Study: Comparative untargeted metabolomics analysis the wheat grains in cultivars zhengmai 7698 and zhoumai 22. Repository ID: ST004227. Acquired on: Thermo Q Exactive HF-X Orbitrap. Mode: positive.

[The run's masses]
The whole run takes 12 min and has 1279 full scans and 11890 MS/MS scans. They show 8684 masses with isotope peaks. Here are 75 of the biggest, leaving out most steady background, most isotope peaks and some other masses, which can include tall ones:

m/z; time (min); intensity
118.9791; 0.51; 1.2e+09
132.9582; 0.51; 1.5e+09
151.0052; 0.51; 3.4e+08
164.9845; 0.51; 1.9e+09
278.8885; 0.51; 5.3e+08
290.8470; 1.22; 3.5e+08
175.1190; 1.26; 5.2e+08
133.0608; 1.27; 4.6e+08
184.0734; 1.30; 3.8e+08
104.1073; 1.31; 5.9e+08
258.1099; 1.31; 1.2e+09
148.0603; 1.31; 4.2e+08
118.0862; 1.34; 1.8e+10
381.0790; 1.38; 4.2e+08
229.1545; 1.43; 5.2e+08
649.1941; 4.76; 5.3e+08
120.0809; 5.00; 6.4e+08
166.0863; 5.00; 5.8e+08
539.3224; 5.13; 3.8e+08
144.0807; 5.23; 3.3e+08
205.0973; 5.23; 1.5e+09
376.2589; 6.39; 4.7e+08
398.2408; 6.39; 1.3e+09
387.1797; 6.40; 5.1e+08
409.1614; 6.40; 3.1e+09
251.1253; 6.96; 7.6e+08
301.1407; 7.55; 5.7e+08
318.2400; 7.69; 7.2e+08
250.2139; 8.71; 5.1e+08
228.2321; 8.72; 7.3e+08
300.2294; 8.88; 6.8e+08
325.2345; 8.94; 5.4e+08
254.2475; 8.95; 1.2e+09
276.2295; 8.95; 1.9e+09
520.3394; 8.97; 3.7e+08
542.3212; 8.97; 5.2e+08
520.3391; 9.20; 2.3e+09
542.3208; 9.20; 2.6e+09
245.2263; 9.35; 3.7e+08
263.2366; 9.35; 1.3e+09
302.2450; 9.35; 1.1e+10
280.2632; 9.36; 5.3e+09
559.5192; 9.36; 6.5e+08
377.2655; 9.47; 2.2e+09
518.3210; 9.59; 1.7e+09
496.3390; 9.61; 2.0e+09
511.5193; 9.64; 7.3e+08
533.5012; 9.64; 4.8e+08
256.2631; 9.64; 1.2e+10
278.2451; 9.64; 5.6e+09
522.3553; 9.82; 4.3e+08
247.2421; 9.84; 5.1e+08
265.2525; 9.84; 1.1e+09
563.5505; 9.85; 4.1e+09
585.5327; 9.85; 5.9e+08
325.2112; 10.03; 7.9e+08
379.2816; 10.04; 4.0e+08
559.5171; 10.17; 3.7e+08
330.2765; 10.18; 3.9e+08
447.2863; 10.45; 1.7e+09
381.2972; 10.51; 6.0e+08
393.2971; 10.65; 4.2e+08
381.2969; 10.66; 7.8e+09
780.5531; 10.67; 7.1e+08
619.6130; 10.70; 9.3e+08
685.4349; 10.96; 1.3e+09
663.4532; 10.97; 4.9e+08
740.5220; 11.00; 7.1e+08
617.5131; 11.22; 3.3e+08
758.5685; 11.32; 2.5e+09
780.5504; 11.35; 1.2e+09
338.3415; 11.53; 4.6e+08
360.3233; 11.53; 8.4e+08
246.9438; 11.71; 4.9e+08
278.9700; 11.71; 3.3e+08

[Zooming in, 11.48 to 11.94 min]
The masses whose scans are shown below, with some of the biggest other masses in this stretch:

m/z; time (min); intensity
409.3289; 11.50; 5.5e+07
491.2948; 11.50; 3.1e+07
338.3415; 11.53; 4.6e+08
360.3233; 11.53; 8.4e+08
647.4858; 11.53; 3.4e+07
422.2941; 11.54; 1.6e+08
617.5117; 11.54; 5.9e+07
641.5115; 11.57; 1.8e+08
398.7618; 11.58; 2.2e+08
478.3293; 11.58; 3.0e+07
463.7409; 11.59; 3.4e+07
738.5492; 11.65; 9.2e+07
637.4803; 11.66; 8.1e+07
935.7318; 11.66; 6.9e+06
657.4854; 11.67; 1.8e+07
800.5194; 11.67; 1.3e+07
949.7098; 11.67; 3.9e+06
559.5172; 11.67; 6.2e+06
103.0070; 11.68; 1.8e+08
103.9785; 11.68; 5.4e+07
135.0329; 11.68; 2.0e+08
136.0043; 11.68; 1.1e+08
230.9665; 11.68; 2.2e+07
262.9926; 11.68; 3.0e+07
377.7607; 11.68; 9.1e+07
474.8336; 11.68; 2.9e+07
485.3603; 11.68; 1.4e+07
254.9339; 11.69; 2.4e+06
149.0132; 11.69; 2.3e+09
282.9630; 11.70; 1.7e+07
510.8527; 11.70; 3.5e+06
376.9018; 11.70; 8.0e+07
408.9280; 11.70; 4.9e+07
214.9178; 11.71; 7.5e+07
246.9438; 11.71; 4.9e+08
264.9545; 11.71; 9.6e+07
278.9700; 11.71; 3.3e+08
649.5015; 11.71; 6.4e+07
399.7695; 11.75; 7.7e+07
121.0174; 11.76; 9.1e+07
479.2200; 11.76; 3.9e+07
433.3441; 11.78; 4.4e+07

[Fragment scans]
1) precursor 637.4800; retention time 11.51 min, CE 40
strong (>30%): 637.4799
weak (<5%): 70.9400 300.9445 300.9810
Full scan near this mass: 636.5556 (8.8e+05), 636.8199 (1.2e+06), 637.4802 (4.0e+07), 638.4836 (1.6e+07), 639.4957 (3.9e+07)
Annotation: Tentative composition C39H66NaO5+. This ion alone may not settle the call.

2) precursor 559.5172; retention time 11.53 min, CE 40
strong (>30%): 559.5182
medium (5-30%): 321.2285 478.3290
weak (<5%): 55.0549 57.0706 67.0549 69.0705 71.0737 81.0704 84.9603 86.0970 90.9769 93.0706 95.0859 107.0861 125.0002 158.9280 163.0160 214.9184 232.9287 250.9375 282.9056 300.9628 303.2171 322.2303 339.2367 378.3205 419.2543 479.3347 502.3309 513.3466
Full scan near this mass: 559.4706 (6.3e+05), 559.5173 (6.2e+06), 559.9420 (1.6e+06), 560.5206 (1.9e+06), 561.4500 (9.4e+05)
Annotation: Reads as inorganic or metal-containing ion. A better scan would help confirm this.

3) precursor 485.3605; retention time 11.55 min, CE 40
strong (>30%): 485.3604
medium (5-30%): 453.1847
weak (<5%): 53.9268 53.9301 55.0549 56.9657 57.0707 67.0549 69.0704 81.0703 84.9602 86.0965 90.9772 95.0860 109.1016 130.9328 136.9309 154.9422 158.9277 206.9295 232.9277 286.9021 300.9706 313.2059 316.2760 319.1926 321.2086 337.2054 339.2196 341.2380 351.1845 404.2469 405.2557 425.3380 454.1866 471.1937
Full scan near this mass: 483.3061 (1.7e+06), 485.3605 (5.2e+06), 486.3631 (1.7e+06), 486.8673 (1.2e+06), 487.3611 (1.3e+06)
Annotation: Low-mass fragments fit 109.1016 C8H13+, 95.0860 C7H11+, 86.0965 C5H12N+, 81.0703 C6H9+, 69.0704 C5H9+, 67.0549 C5H7+, 57.0707 C4H9+, 55.0549 C4H7+. No formula scored well. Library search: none.

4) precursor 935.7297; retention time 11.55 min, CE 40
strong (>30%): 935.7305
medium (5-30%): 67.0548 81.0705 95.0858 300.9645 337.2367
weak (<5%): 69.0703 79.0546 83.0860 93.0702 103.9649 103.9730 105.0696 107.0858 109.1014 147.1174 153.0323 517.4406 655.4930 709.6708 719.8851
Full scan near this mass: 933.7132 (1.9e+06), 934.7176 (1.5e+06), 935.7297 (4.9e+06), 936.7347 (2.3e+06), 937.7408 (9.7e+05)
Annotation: Tentative composition C57H100NaO8+.
Assigned peaks: m/z 935.7305 C57H100NaO8+ precursor; m/z 709.6708 C45H89O5+; m/z 153.0323 C9H6NaO+; m/z 147.1174 C11H15+; m/z 109.1014 C8H13+; m/z 107.0858 C8H11+; m/z 105.0696 C8H9+; m/z 95.0858 C7H11+; m/z 93.0702 C7H9+; m/z 83.0860 C6H11+; m/z 81.0705 C6H9+; m/z 79.0546 C6H7+; m/z 69.0703 C5H9+; m/z 67.0548 C5H7+

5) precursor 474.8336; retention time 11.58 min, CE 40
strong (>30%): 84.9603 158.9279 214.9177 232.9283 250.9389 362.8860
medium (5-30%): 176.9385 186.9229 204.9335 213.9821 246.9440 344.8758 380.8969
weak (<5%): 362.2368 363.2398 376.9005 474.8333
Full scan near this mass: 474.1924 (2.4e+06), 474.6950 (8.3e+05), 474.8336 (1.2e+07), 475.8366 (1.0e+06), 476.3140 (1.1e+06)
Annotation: Reads as inorganic or metal-containing ion.

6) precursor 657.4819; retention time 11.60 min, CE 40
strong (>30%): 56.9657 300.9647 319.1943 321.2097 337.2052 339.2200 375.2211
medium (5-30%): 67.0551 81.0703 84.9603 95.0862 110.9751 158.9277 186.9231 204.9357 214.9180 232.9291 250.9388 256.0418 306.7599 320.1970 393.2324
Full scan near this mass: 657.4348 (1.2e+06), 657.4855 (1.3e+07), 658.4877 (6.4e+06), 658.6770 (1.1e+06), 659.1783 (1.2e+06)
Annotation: Low-mass fragments fit 95.0862 C7H11+, 81.0703 C6H9+, 67.0551 C5H7+. No formula scored well. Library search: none.

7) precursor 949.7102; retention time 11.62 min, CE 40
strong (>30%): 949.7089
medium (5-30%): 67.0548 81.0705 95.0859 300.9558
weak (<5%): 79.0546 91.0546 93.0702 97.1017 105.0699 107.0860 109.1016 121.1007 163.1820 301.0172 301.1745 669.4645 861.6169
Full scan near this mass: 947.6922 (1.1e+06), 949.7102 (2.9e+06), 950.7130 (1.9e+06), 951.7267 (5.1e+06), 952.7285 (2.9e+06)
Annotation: Low-mass fragments fit 109.1016 C8H13+, 107.0860 C8H11+, 105.0699 C8H9+, 97.1017 C7H13+, 95.0859 C7H11+, 93.0702 C7H9+, 91.0546 C7H7+, 81.0705 C6H9+, 79.0546 C6H7+, 67.0548 C5H7+. No formula scored well. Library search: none.

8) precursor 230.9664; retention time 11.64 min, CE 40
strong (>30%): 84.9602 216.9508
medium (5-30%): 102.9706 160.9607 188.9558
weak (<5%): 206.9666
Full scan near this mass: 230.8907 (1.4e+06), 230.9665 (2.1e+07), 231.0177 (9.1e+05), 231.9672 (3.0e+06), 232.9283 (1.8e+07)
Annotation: Reads as inorganic or metal-containing ion.

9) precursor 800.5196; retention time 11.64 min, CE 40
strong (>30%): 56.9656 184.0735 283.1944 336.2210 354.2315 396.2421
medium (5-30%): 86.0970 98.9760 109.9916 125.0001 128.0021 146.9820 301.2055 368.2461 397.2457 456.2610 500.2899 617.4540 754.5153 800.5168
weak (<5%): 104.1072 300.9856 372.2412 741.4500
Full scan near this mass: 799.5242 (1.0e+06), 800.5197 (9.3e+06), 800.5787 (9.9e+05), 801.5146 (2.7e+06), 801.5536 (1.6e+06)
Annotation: A weak lead: PC 36:6, C44H76NO8P, [M+Na]+. This ion alone may not settle the call.
Assigned peaks: m/z 800.5168 C44H76NNaO8P+ precursor; m/z 754.5153 C43H74NNaO6P+ loss of CH2O2; m/z 741.4500 C41H67NaO8P+ loss of C3H9N; m/z 500.2899 C27H44NNaO4P+; m/z 283.1944 C19H25NO+•; m/z 146.9820 C2H5NaO4P+; m/z 104.1072 C5H14NO+; m/z 86.0970 C5H12N+

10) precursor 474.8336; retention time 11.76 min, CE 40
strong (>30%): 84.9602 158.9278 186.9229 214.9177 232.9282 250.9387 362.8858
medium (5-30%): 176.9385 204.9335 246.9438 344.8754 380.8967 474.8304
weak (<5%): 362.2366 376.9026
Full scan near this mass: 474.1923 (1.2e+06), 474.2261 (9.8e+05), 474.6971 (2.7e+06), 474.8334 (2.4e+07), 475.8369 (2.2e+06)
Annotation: Reads as inorganic or metal-containing ion.

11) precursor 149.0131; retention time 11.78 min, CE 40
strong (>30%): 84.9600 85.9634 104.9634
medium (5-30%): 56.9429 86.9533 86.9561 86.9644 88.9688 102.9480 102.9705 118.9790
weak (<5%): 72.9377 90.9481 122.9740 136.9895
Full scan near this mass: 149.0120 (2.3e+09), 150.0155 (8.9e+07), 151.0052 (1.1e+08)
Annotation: Reads as inorganic or metal-containing ion.

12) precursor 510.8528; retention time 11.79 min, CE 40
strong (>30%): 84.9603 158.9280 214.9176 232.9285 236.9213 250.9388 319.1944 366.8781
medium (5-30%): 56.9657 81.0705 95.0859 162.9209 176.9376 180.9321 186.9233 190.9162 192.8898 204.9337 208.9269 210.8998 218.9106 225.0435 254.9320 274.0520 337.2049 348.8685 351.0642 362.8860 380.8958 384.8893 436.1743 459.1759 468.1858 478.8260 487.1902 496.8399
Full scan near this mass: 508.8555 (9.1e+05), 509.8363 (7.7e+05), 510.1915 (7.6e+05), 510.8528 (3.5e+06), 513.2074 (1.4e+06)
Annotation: Reads as inorganic or metal-containing ion.

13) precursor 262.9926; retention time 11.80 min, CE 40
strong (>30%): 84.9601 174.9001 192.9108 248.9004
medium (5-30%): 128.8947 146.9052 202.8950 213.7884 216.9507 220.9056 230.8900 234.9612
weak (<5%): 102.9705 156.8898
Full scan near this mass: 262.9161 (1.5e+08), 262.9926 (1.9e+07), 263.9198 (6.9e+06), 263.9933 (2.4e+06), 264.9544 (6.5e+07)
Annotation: Reads as inorganic or metal-containing ion. The spectrum may be mixed.

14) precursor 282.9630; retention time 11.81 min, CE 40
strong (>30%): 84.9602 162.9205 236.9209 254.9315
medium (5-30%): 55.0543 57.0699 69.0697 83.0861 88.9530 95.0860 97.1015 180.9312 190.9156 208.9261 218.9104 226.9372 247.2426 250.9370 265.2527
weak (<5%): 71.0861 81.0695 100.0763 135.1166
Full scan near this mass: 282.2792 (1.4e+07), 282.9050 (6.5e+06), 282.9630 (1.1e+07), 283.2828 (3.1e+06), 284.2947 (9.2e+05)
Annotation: Precursor loses C2H4 to 254.9315, C2H6O to 236.9209. Low-mass fragments fit 69.0697 C5H9+, 57.0699 C4H9+, 55.0543 C4H7+. No formula scored well. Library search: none. The spectrum may be mixed.

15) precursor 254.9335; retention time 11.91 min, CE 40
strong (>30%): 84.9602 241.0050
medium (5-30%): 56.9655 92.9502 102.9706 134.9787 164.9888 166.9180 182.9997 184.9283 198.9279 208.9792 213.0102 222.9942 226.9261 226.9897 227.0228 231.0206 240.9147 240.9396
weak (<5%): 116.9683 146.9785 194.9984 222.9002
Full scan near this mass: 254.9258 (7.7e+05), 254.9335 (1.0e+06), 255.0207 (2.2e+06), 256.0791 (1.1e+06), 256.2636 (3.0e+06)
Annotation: Reads as inorganic or metal-containing ion. The spectrum may be mixed.

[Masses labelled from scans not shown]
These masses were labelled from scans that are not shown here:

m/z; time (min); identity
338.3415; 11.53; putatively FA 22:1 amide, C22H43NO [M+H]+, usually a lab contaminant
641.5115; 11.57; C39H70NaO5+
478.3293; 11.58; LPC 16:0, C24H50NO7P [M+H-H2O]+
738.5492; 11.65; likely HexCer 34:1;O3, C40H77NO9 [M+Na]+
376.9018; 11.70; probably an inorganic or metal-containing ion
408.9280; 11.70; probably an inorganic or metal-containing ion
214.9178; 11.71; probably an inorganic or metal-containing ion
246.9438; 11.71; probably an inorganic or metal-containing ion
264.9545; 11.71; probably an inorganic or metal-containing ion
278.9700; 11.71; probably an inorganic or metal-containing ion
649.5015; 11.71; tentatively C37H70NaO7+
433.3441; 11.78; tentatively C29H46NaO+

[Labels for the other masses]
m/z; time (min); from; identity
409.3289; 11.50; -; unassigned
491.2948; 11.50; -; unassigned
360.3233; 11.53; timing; probably [M+Na]+ of the molecule that gives 338.3415 (putatively FA 22:1 amide), usually a lab contaminant
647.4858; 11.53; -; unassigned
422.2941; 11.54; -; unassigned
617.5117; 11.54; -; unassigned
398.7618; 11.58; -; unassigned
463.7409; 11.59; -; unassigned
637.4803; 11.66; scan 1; tentatively C39H66NaO5+
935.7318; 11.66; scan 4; tentatively C57H100NaO8+
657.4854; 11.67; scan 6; unassigned
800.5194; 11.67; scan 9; tentatively PC 36:6, C44H76NO8P [M+Na]+
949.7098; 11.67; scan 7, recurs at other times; unassigned (perhaps background, or a peak's tail)
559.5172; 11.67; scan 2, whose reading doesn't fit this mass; unassigned
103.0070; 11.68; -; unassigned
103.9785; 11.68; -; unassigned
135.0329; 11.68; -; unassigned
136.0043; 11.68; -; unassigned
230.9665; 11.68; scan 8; probably an inorganic or metal-containing ion
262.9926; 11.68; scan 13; probably an inorganic or metal-containing ion
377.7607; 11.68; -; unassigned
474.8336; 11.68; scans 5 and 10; probably an inorganic or metal-containing ion
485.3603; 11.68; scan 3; unassigned
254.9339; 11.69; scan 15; probably an inorganic or metal-containing ion
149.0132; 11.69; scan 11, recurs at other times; probably an inorganic or metal-containing ion (perhaps background, or a peak's tail)
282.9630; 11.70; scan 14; unassigned
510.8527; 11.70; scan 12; probably an inorganic or metal-containing ion
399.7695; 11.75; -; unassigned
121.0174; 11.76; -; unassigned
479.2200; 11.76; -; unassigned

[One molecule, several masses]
- At 11.53 min, 2 masses probably come from one molecule, putatively FA 22:1 amide (C22H43NO), usually a lab contaminant: 338.3415 [M+H]+ and 360.3233 [M+Na]+.